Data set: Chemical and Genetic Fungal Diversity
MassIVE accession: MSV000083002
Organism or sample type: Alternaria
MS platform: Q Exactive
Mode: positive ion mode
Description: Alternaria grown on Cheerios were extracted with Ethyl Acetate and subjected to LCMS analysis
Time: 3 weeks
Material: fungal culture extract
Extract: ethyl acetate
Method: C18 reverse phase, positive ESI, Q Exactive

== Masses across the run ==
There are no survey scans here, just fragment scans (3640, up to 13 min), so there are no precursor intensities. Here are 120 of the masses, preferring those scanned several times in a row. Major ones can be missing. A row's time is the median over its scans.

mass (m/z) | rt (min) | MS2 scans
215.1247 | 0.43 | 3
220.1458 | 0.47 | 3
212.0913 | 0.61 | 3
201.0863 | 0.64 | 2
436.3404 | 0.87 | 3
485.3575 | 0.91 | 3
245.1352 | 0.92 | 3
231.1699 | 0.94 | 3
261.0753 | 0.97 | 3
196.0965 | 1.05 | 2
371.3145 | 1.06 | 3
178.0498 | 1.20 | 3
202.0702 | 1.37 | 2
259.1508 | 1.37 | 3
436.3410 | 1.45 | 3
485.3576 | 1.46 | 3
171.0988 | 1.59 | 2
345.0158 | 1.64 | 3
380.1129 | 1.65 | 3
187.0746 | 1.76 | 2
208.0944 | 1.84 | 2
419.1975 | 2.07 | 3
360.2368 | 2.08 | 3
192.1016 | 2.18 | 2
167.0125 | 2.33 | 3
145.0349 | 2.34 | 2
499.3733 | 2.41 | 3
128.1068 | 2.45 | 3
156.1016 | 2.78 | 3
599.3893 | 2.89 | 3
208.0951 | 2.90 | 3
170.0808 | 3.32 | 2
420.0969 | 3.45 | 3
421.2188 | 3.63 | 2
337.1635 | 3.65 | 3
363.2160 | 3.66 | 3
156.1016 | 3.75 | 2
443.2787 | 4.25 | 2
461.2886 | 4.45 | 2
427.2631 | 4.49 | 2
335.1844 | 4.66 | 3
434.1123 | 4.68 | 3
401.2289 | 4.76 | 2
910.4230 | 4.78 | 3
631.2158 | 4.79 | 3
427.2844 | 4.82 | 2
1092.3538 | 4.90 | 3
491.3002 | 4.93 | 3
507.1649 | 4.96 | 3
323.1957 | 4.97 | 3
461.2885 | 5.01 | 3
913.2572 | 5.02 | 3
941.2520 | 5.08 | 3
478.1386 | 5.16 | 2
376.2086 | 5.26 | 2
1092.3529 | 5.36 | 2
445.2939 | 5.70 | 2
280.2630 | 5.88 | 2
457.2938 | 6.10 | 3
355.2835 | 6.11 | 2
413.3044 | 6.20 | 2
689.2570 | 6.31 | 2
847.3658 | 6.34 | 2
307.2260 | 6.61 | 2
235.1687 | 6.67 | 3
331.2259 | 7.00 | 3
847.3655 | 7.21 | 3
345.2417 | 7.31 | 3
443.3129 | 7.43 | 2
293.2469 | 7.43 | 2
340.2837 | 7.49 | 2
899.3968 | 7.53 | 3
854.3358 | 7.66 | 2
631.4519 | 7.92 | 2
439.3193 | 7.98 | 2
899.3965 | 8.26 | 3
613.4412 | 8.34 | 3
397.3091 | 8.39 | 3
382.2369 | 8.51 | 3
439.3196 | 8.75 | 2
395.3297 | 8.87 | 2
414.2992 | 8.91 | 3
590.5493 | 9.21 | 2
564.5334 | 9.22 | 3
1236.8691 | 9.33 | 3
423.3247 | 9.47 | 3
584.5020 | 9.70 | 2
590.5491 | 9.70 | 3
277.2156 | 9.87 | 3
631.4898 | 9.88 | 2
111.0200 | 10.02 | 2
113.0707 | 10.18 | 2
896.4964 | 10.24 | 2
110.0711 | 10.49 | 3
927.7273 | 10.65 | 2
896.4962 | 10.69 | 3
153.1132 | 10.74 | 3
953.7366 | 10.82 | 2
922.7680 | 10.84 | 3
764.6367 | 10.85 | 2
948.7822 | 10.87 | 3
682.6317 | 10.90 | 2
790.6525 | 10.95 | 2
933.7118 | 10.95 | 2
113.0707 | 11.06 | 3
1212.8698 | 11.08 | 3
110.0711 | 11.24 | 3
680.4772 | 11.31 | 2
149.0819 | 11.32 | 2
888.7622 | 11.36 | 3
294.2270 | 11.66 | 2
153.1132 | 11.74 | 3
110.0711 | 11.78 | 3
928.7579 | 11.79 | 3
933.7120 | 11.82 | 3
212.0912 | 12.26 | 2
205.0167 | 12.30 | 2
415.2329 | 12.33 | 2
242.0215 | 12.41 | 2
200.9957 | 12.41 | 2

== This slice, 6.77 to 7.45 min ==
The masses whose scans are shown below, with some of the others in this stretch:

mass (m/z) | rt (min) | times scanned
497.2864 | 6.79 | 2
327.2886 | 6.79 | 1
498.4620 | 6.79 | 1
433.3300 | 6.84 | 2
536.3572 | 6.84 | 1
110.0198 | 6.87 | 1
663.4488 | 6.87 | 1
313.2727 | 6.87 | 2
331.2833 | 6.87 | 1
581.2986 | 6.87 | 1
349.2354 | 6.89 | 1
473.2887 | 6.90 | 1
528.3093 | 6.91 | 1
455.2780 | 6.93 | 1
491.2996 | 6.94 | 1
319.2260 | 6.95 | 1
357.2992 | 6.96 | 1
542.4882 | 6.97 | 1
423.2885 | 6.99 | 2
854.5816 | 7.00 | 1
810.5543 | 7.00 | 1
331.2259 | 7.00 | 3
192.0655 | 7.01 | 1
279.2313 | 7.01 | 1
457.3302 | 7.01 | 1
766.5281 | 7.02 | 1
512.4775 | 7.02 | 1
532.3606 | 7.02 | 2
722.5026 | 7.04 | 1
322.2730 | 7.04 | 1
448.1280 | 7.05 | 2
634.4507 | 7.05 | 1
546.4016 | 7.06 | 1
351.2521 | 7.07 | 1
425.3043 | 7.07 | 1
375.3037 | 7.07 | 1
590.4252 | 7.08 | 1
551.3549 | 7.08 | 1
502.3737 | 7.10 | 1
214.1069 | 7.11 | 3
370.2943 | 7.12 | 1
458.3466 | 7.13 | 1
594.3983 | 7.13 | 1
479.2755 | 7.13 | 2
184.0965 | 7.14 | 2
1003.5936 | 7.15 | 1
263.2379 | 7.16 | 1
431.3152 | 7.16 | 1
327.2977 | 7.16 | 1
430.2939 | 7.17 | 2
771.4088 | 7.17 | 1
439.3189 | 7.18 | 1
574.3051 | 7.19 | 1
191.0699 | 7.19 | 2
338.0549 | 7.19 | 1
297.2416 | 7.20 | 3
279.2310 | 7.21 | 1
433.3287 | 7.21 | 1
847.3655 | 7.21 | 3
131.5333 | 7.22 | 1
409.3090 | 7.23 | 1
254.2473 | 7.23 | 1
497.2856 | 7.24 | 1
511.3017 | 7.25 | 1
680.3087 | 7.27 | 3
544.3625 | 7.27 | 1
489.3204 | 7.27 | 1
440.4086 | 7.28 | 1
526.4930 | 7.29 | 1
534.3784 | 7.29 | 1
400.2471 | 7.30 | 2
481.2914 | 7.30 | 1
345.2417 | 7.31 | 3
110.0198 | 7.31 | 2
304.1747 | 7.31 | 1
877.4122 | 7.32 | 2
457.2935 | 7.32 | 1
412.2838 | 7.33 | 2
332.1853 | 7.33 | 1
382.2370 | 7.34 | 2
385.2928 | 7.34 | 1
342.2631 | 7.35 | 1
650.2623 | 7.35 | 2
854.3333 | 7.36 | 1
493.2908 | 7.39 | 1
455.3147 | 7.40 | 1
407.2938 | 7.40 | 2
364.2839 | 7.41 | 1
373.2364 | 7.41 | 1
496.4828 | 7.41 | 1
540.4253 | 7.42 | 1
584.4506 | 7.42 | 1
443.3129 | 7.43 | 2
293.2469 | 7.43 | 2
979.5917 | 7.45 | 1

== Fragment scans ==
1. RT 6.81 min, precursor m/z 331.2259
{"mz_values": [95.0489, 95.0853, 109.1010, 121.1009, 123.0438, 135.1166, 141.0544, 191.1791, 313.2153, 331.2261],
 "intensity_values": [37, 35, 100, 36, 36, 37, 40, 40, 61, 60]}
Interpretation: Ion C21H31O3+, likely [M+H]+ of C21H30O3; structure open. (p = 0.87). Class: Prenol lipids.
Peaks: 331.2261: C21H31O3+ precursor; 313.2153: C21H29O2+ (H2O lost); 191.1791: C14H23+; 141.0544: C7H9O3+; 135.1166: C10H15+; 123.0438: C7H7O2+; 109.1010: C8H13+; 95.0853: C7H11+; 95.0489: C6H7O+

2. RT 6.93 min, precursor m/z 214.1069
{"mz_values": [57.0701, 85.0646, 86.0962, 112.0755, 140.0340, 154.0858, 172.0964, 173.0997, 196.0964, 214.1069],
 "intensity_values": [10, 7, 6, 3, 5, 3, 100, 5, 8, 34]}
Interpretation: The ion is C10H16NO4+. May be an in-source fragment. (p = 1.00).
Peaks: 214.1069: C10H16NO4+ precursor; 196.0964: C10H14NO3+ (H2O lost); 172.0964: C8H14NO3+ (C2H2O lost); 140.0340: C6H6NO3+ (C4H10O lost); 86.0962: C5H12N+; 85.0646: C5H9O+; 57.0701: C4H9+

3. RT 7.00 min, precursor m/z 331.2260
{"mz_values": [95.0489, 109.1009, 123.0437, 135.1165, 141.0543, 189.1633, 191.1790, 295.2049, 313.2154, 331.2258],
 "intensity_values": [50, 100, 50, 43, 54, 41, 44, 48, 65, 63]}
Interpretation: The ion is C21H31O3+. (p = 1.00). Class: Prenol lipids.
Peaks: 331.2258: C21H31O3+ precursor; 313.2154: C21H29O2+ (H2O lost); 295.2049: C21H27O+ (2 H2O lost); 191.1790: C14H23+; 189.1633: C14H21+; 141.0543: C7H9O3+; 135.1165: C10H15+; 123.0437: C7H7O2+; 109.1009: C8H13+; 95.0489: C6H7O+

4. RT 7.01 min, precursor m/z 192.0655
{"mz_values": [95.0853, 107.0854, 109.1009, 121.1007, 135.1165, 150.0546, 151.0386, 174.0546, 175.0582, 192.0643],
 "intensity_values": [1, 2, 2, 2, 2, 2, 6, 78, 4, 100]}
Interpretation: The ion is C10H10NO3+. (p = 1.00).
Peaks: 192.0643: C10H10NO3+ precursor; 174.0546: C10H8NO2+ (H2O lost); 151.0386: C8H7O3+ (C2H3N lost)

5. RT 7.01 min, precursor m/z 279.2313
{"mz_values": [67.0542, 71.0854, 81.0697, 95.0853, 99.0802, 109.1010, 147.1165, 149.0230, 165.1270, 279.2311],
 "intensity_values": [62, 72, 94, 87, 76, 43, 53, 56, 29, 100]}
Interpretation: The ion is C18H31O2+. (p = 1.00).
Peaks: 279.2311: C18H31O2+ precursor; 165.1270: C11H17O+; 147.1165: C11H15+; 109.1010: C8H13+; 99.0802: C6H11O+; 95.0853: C7H11+; 81.0697: C6H9+; 71.0854: C5H11+; 67.0542: C5H7+

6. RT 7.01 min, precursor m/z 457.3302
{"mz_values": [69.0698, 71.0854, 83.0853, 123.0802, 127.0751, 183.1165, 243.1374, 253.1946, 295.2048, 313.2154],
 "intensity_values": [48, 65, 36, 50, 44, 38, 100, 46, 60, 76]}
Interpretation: Ion formula probably C29H45O4+. (p = 0.59).
Peaks: 313.2154: C21H29O2+; 295.2048: C21H27O+; 253.1946: C19H25+; 243.1374: C16H19O2+; 183.1165: C14H15+; 127.0751: C7H11O2+; 123.0802: C8H11O+; 83.0853: C6H11+; 71.0854: C5H11+; 69.0698: C5H9+

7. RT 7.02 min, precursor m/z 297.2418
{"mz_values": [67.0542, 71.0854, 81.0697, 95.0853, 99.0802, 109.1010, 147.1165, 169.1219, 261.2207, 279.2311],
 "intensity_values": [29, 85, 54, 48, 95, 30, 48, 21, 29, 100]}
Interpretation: The ion is C18H33O3+. (p = 1.00).
Peaks: 279.2311: C18H31O2+ (H2O lost); 261.2207: C18H29O+ (2 H2O lost); 169.1219: C10H17O2+; 147.1165: C11H15+; 109.1010: C8H13+; 99.0802: C6H11O+; 95.0853: C7H11+; 81.0697: C6H9+; 71.0854: C5H11+; 67.0542: C5H7+

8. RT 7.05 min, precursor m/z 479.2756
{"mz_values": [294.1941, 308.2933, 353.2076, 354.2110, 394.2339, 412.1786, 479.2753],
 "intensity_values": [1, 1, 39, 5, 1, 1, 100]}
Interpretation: Ion C25H44KO6+, likely [M+K]+ of C25H44O6; structure open. (p = 0.90). Class: Benzene and substituted derivatives. Another ion of the same compound would help confirm this.
Peaks: 479.2753: C25H44KO6+ precursor; 353.2076: C18H34KO4+

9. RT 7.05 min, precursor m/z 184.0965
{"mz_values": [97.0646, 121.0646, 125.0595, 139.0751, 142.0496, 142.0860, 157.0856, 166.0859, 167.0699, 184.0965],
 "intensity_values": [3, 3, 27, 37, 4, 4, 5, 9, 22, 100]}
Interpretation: Ion C9H14NO3+, likely [M+H]+ of C9H13NO3; structure open. (p = 0.93).
Peaks: 184.0965: C9H14NO3+ precursor; 167.0699: C9H11O3+ (NH3 lost); 166.0859: C9H12NO2+ (H2O lost); 157.0856: C8H13O3+ (HCN lost); 142.0860: C7H12NO2+ (C2H2O lost); 142.0496: C6H8NO3+ (C3H6 lost); 139.0751: C8H11O2+ (CH3NO lost); 125.0595: C7H9O2+ (C2H5NO lost); 121.0646: C8H9O+ (CH5NO2 lost); 97.0646: C6H9O+ (C3H5NO2 lost)
Structure candidates for C9H13NO3 [M+H]+, most likely first: 3-Aipta, CC(=O)C1=C(O)C(C(C)C)NC1=O, p=0.15; something else, p=0.85

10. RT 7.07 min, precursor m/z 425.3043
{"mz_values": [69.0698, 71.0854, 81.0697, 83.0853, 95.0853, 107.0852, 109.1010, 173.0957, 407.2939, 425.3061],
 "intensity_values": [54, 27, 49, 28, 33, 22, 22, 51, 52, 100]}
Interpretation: The ion is C28H41O3+. (p = 0.99).
Peaks: 425.3061: C28H41O3+ precursor; 407.2939: C28H39O2+ (H2O lost); 173.0957: C12H13O+; 109.1010: C8H13+; 107.0852: C8H11+; 95.0853: C7H11+; 83.0853: C6H11+; 81.0697: C6H9+; 71.0854: C5H11+; 69.0698: C5H9+

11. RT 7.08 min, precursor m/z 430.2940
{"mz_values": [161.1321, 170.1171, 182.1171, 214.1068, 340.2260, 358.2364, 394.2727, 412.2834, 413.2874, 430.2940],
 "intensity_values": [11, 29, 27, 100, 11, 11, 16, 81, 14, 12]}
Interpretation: [M+H]+ of C26H39NO4; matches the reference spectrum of CCC(C)c1c(O)c(C(=O)C2C3C(C)CC(C)CC3C=CC2C2(C)OC2C)c(O)n1C.
Peaks: 430.2940: C26H40NO4+ precursor; 412.2834: C26H38NO3+ (H2O lost); 394.2727: C26H36NO2+ (2 H2O lost); 358.2364: C22H32NO3+ (piece *C1C=CC2CC(C)CC(C)C2C1C(=O)c1c(O)c(C(C)CC)n(C)c1O); 340.2260: C22H30NO2+ (C4H10O2 lost); 214.1068: C10H16NO4+; 182.1171: C10H16NO2+; 170.1171: C9H16NO2+ (piece *c1c(O)c(C(C)CC)n(C)c1O); 161.1321: C12H17+

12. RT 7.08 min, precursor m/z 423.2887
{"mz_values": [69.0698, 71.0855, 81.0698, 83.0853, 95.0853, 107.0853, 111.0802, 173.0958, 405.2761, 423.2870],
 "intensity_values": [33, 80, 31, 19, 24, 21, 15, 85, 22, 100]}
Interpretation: The ion is C28H39O3+. (p = 1.00).
Peaks: 423.2870: C28H39O3+ precursor; 173.0958: C12H13O+; 111.0802: C7H11O+; 107.0853: C8H11+; 95.0853: C7H11+; 83.0853: C6H11+; 81.0698: C6H9+; 71.0855: C5H11+; 69.0698: C5H9+

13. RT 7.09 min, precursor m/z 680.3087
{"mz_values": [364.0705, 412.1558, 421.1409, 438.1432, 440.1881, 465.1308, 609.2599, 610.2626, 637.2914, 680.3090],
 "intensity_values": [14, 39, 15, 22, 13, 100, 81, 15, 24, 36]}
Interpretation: No confident match or formula.

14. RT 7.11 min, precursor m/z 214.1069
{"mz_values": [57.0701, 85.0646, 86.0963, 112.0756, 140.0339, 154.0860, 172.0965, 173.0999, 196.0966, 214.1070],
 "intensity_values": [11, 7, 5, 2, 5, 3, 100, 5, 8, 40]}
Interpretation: The ion is C10H16NO4+. (p = 1.00).
Peaks: 214.1070: C10H16NO4+ precursor; 196.0966: C10H14NO3+ (H2O lost); 172.0965: C8H14NO3+ (C2H2O lost); 140.0339: C6H6NO3+ (C4H10O lost); 86.0963: C5H12N+; 85.0646: C5H9O+; 57.0701: C4H9+

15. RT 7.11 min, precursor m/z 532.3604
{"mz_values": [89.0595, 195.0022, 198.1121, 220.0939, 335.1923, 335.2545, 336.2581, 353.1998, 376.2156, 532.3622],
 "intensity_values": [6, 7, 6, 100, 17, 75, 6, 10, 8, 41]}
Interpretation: Small ions: 89.0595 C4H9O2+.

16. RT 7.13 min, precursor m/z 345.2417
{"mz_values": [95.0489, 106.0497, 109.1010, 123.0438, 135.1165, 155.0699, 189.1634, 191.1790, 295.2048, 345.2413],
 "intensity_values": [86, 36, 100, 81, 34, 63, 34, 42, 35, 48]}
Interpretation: The ion is C22H33O3+. (p = 1.00). Class: Prenol lipids.
Peaks: 345.2413: C22H33O3+ precursor; 295.2048: C21H27O+; 191.1790: C14H23+; 189.1634: C14H21+; 155.0699: C8H11O3+; 135.1165: C10H15+; 123.0438: C7H7O2+; 109.1010: C8H13+; 95.0489: C6H7O+

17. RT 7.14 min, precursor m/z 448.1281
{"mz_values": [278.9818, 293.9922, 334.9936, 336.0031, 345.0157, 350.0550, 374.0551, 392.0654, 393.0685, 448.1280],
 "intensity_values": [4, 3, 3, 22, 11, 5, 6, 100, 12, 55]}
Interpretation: Likely metal adduct ion. (p = 0.50)

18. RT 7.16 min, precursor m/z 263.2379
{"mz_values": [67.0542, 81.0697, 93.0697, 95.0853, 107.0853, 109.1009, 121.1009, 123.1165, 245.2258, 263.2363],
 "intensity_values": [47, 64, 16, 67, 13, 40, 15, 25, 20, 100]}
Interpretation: Small ions: 123.1165 C9H15+, 109.1009 C8H13+, 107.0853 C8H11+, 95.0853 C7H11+, 93.0697 C7H9+, 81.0697 C6H9+, 67.0542 C5H7+.

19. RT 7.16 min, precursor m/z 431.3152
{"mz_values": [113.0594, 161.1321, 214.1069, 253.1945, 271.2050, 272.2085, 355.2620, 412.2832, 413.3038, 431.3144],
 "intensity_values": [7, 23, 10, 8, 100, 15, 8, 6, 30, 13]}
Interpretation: Ion C27H43O4+, likely [M+H]+ of C27H42O4; structure open. (p = 0.95). Class: Steroids and steroid derivatives.
Peaks: 431.3144: C27H43O4+ precursor; 413.3038: C27H41O3+ (H2O lost); 355.2620: C24H35O2+ (C3H8O2 lost); 271.2050: C19H27O+; 253.1945: C19H25+; 161.1321: C12H17+; 113.0594: C6H9O2+

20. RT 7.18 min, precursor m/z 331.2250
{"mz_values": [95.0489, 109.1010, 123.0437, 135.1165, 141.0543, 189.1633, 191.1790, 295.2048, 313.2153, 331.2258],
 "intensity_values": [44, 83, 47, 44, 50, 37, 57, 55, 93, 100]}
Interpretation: The ion is C21H31O3+. (p = 1.00). Class: Prenol lipids.
Peaks: 331.2258: C21H31O3+ precursor; 313.2153: C21H29O2+ (H2O lost); 295.2048: C21H27O+ (2 H2O lost); 191.1790: C14H23+; 189.1633: C14H21+; 141.0543: C7H9O3+; 135.1165: C10H15+; 123.0437: C7H7O2+; 109.1010: C8H13+; 95.0489: C6H7O+

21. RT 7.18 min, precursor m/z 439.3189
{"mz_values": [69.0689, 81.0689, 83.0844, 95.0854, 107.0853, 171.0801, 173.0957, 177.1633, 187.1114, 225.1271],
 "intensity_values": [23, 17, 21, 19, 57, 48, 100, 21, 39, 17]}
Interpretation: Ion formula probably C29H43O3+. (p = 0.61).
Peaks: 225.1271: C16H17O+; 187.1114: C13H15O+; 177.1633: C13H21+; 173.0957: C12H13O+; 171.0801: C12H11O+; 107.0853: C8H11+; 95.0854: C7H11+; 83.0844: C6H11+; 81.0689: C6H9+; 69.0689: C5H9+
Structure candidates for C29H42O3 [M+H]+, most likely first: CC(=O)OC(C)(C)CCCC(C)C1CCC2C3C=CC4=CC(=O)C=CC4(C)C3CCC12C, p=0.05; CC(=O)OCC(C)CCCC(C)C1CCC2C3C=CC4=CC(=O)C=CC4(C)C3CCC12C, p=0.04; CC(=O)OC(CCC(C)C1CCC2C3C=CC4=CC(=O)C=CC4(C)C3CCC12C)C(C)C, p=0.04; something else, p=0.87

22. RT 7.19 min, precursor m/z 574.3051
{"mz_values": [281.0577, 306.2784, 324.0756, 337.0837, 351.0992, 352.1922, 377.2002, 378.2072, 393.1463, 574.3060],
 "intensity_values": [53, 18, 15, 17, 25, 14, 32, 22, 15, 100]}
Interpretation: Unknown.

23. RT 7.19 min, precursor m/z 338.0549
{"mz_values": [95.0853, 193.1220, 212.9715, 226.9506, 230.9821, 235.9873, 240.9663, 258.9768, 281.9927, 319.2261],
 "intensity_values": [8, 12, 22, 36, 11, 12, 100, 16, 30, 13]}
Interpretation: Likely inorganic or metal-containing ion. (p = 0.80)

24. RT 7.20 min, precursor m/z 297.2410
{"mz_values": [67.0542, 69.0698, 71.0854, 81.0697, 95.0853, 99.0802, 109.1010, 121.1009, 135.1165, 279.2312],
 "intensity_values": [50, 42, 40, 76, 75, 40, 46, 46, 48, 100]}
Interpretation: The ion is C18H33O3+. (p = 1.00).
Peaks: 279.2312: C18H31O2+ (H2O lost); 135.1165: C10H15+; 109.1010: C8H13+; 99.0802: C6H11O+; 95.0853: C7H11+; 81.0697: C6H9+; 71.0854: C5H11+; 69.0698: C5H9+; 67.0542: C5H7+

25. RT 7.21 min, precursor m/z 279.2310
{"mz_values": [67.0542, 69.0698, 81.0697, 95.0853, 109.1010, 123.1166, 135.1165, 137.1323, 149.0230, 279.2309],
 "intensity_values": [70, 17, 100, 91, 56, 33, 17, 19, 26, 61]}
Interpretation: The ion is C18H31O2+. (p = 1.00). Class: Fatty Acyls.
Peaks: 279.2309: C18H31O2+ precursor; 137.1323: C10H17+; 135.1165: C10H15+; 123.1166: C9H15+; 109.1010: C8H13+; 95.0853: C7H11+; 81.0697: C6H9+; 69.0698: C5H9+; 67.0542: C5H7+

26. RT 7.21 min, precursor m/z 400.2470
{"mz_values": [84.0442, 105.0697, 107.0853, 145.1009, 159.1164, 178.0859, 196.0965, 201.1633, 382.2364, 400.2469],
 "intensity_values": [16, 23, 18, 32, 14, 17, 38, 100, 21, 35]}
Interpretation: C24H33NO4, seen as [M+H]+. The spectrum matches Altersetin, CC=CC=CC1C=CC2CC(C)CCC2C1(C)C(O)=C1C(=O)C(C(C)O)N=C1O (MSI level 2). Alternative with the same formula: CC=CC=CC1C=CC2CC(C)CCC2C1(C)C(=O)c1c(O)[nH]c(C(C)O)c1O. (Pyrrolines).
Peaks: 400.2469: C24H34NO4+ precursor; 382.2364: C24H32NO3+ (H2O lost); 201.1633: C15H21+; 196.0965: C10H14NO3+; 178.0859: C10H12NO2+; 159.1164: C12H15+; 145.1009: C11H13+; 107.0853: C8H11+; 105.0697: C8H9+; 84.0442: C4H6NO+

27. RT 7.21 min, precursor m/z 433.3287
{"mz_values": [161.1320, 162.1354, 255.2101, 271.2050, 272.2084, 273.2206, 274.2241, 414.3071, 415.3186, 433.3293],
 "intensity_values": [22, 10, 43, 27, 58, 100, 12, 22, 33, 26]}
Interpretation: [M+H]+ of C27H44O4; a weak lead is Barbourgenin, CC1C2C(CC3C4CCC5CC(O)CCC5(C)C4CCC32C)OC12CCC(CO)CO2 or something close to it. (p = 0.51).
Peaks: 433.3293: C27H45O4+ precursor; 415.3186: C27H43O3+ (H2O lost); 273.2206: C19H29O+; 271.2050: C19H27O+; 255.2101: C19H27+; 161.1320: C12H17+

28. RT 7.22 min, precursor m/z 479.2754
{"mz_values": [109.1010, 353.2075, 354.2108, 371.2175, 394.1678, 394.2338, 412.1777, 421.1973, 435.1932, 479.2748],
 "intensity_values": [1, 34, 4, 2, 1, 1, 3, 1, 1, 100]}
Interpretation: Ion C28H40NaO5+, likely [M+Na]+ of C28H40O5; structure open. (p = 0.71).
Peaks: 479.2748: C28H40NaO5+ precursor; 371.2175: C21H32NaO4+; 353.2075: C21H30NaO3+

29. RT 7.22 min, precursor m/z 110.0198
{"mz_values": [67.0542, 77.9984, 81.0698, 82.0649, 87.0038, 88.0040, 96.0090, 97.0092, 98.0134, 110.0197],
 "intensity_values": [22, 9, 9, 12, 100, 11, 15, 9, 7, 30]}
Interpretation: Likely inorganic or metal-containing ion. A better scan would help confirm this. (p = 0.89)

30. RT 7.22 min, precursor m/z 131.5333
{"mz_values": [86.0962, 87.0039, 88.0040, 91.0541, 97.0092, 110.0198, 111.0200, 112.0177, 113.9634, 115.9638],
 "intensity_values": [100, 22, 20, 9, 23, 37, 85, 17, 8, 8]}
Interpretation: Unknown.

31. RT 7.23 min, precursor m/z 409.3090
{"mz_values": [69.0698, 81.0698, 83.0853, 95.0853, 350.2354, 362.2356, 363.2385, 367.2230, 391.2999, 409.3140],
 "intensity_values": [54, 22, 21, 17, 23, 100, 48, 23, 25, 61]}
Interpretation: Precursor loses C3H9N to 350.2354. Small ions: 95.0853 C7H11+, 83.0853 C6H11+, 81.0698 C6H9+, 69.0698 C5H9+.

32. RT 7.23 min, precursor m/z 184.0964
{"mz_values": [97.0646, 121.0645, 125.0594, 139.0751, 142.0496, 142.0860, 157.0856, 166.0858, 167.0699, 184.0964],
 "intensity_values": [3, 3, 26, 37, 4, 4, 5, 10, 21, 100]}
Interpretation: Ion C9H14NO3+, likely [M+H]+ of C9H13NO3; structure open. (p = 0.93).
Peaks: 184.0964: C9H14NO3+ precursor; 167.0699: C9H11O3+ (NH3 lost); 166.0858: C9H12NO2+ (H2O lost); 157.0856: C8H13O3+ (HCN lost); 142.0860: C7H12NO2+ (C2H2O lost); 142.0496: C6H8NO3+ (C3H6 lost); 139.0751: C8H11O2+ (CH3NO lost); 125.0594: C7H9O2+ (C2H5NO lost); 121.0645: C8H9O+ (CH5NO2 lost); 97.0646: C6H9O+ (C3H5NO2 lost)
Structure candidates for C9H13NO3 [M+H]+, most likely first: 3-Aipta, CC(=O)C1=C(O)C(C(C)C)NC1=O, p=0.15; something else, p=0.85

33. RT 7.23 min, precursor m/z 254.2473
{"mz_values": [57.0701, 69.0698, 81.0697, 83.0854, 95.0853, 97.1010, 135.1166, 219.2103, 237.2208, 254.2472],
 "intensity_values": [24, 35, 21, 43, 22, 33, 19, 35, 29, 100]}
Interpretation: Ion C16H32NO+, likely [M+H]+ of C16H31NO; structure open. (p = 0.75). Class: Fatty Acyls.
Peaks: 254.2472: C16H32NO+ precursor; 237.2208: C16H29O+ (NH3 lost); 219.2103: C16H27+ (H2O + NH3 lost); 135.1166: C10H15+; 97.1010: C7H13+; 95.0853: C7H11+; 83.0854: C6H11+; 81.0697: C6H9+; 69.0698: C5H9+; 57.0701: C4H9+

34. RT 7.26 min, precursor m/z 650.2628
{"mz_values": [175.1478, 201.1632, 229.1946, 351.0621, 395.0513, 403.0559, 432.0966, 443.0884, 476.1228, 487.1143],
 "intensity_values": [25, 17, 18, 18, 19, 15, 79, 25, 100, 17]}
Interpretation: Unknown.

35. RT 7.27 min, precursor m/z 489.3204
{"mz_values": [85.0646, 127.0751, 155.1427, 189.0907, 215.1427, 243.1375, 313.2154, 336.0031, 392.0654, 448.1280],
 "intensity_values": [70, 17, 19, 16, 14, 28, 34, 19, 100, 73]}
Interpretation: The ion is C29H45O6+. A better scan would help confirm this. Much of the strong signal is not assigned to this ion.

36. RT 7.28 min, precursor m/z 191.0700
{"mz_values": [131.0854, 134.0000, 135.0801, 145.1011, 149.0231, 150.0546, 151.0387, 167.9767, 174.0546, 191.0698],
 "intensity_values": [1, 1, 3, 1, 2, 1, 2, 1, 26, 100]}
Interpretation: Likely calcium adduct ion: CaC5H15N2O3+. (p = 0.74)

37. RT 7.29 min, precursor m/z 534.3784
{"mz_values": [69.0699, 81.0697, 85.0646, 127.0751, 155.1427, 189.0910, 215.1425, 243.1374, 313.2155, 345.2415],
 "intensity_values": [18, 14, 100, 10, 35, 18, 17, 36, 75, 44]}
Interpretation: Ion formula probably C31H52NO6+. (p = 0.78).
Peaks: 345.2415: C22H33O3+; 313.2155: C21H29O2+; 243.1374: C16H19O2+; 215.1425: C15H19O+; 189.0910: C12H13O2+; 155.1427: C10H19O+; 127.0751: C7H11O2+; 85.0646: C5H9O+; 81.0697: C6H9+; 69.0699: C5H9+
Structure candidates for C31H48O6 [M+NH4]+, most likely first: CC(=O)C1(OC2CCCCO2)CCC2C3CCC4CC(=O)CCC4(C)C3C(OC3CCCCO3)CC21C, p=0.10; CC(=O)C1CCC2C3C(OC4CCCCO4)CC4CC(=O)CCC4(C)C3C(OC3CCCCO3)CC12C, p=0.05; something else, p=0.85

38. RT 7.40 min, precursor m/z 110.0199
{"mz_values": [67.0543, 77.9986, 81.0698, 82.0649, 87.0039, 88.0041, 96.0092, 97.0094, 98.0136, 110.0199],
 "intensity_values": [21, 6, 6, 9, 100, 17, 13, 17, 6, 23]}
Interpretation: Likely inorganic or metal-containing ion. A better scan would help confirm this. (p = 0.89)

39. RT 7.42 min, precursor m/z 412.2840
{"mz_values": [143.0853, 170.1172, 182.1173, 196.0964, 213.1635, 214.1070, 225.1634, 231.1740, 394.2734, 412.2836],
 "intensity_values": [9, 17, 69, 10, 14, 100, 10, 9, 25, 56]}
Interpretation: The ion is C26H38NO3+. (p = 0.99). Class: Prenol lipids.
Peaks: 412.2836: C26H38NO3+ precursor; 394.2734: C26H36NO2+ (H2O lost); 231.1740: C16H23O+; 225.1634: C17H21+; 213.1635: C16H21+; 196.0964: C10H14NO3+; 182.1173: C10H16NO2+; 170.1172: C9H16NO2+; 143.0853: C11H11+

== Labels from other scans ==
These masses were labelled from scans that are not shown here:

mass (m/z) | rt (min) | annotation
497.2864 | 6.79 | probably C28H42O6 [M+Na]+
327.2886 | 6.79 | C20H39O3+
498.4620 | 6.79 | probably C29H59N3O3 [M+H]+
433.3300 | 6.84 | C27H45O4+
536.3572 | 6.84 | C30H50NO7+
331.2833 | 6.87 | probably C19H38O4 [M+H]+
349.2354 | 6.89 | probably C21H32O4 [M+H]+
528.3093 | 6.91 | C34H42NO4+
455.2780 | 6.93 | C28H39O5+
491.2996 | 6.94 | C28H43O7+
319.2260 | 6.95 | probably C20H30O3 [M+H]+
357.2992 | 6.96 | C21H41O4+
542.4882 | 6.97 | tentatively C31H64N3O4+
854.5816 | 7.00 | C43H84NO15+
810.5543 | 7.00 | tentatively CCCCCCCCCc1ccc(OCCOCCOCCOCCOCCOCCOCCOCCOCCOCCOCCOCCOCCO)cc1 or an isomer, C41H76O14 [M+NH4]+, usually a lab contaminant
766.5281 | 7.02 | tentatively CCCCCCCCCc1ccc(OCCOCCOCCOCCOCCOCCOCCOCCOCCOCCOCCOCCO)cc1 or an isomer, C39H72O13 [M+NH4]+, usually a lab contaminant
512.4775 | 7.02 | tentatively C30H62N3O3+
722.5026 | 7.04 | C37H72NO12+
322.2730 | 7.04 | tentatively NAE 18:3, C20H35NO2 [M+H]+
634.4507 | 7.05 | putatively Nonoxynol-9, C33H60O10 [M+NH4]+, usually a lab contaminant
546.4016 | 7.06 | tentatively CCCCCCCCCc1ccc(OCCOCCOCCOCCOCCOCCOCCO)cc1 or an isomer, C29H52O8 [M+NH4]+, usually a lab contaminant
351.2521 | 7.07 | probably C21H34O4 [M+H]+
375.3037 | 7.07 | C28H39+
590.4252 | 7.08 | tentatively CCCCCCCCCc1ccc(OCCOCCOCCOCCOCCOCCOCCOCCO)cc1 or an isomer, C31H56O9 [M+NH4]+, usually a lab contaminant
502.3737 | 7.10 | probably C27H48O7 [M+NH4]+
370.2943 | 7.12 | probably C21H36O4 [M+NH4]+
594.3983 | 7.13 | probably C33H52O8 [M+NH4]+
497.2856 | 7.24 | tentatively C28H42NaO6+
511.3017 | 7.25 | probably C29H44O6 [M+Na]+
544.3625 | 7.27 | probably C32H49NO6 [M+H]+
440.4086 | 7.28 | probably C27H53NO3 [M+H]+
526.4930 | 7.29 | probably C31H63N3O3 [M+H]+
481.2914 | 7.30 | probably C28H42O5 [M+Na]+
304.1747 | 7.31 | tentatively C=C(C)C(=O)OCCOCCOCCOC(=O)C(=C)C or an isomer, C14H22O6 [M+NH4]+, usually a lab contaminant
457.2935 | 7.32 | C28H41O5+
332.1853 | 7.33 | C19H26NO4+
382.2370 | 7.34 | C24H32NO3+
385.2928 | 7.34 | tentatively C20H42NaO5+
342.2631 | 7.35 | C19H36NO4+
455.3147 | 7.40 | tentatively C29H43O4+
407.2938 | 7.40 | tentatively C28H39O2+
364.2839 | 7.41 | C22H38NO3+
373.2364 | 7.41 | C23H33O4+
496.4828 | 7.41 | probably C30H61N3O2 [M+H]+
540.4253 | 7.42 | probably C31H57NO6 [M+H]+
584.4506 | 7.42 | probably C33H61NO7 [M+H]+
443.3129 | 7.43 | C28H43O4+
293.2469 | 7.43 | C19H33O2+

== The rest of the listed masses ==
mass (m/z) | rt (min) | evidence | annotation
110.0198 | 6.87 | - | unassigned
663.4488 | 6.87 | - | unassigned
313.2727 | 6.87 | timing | probably [M+H-H2O]+ of the molecule that gives 331.2833 (C19H38O4)
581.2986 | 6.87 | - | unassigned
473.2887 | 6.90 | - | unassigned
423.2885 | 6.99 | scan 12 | C28H39O3+
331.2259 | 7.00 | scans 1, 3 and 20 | probably C21H30O3 [M+H]+
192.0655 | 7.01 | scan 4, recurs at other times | C10H10NO3+ (perhaps background, or a peak's tail)
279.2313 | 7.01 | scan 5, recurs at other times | C18H31O2+ (perhaps background, or a peak's tail)
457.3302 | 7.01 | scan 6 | tentatively C29H45O4+
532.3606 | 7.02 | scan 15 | unassigned
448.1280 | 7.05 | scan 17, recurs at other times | probably a metal adduct ion (perhaps background, or a peak's tail)
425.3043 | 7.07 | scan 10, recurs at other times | C28H41O3+ (perhaps background, or a peak's tail)
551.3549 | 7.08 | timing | probably [M+Na]+ of the molecule that gives 546.4016 (tentatively CCCCCCCCCc1ccc(OCCOCCOCCOCCOCCOCCOCCO)cc1 or an isomer), usually a lab contaminant
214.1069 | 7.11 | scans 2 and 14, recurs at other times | C10H16NO4+ (perhaps background, or a peak's tail)
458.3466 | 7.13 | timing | probably [M+NH4]+ of the molecule that gives 479.2755 (C25H44O6)
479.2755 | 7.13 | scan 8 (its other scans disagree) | probably C25H44O6 [M+K]+
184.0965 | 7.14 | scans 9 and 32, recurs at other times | probably C9H13NO3 [M+H]+ (perhaps background, or a peak's tail)
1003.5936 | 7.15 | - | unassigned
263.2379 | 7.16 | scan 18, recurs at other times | unassigned (perhaps background, or a peak's tail)
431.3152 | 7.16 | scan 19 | probably C27H42O4 [M+H]+
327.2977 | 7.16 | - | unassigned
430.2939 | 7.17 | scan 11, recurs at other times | putatively CCC(C)c1c(O)c(C(=O)C2C3C(C)CC(C)CC3C=CC2C2(C)OC2C)c(O)n1C, C26H39NO4 [M+H]+ (perhaps background, or a peak's tail)
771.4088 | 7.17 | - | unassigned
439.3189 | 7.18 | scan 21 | tentatively C29H43O3+
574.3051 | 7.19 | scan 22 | unassigned
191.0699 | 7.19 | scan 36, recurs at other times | probably a calcium adduct ion (perhaps background, or a peak's tail)
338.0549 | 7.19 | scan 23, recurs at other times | probably an inorganic or metal-containing ion (perhaps background, or a peak's tail)
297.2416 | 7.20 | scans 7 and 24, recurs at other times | C18H33O3+ (perhaps background, or a peak's tail)
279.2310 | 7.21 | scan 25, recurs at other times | C18H31O2+ (perhaps background, or a peak's tail)
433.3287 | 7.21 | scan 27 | tentatively Barbourgenin or an isomer, C27H44O4 [M+H]+
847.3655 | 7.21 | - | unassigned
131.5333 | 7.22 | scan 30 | unassigned
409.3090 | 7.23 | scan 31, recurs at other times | unassigned (perhaps background, or a peak's tail)
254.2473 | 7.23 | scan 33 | probably C16H31NO [M+H]+
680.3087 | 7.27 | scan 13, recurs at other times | unassigned (perhaps background, or a peak's tail)
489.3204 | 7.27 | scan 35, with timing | probably [M+H]+ of the molecule that gives 511.3017 (C29H44O6)
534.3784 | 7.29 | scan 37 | tentatively C31H52NO6+
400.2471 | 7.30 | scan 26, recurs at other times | putatively Altersetin or an isomer, C24H33NO4 [M+H]+ (perhaps background, or a peak's tail)
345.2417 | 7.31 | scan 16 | C22H33O3+
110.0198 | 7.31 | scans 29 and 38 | probably an inorganic or metal-containing ion
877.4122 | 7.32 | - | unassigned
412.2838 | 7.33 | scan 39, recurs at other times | C26H38NO3+ (perhaps background, or a peak's tail)
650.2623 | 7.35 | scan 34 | unassigned
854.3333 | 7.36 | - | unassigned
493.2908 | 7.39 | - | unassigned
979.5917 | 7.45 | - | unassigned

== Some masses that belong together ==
- At 6.87 min, 2 masses probably come from one molecule, C19H38O4: 331.2833 [M+H]+ and 313.2727 [M+H-H2O]+.
- At 7.06 min, 2 masses probably come from one molecule, tentatively CCCCCCCCCc1ccc(OCCOCCOCCOCCOCCOCCOCCO)cc1 or an isomer (C29H52O8), usually a lab contaminant: 546.4016 [M+NH4]+ and 551.3549 [M+Na]+.
- At 7.13 min, 2 masses probably come from one molecule, C25H44O6: 479.2755 [M+K]+ and 458.3466 [M+NH4]+.
- At 7.25 min, 2 masses probably come from one molecule, C29H44O6: 511.3017 [M+Na]+ and 489.3204 [M+H]+.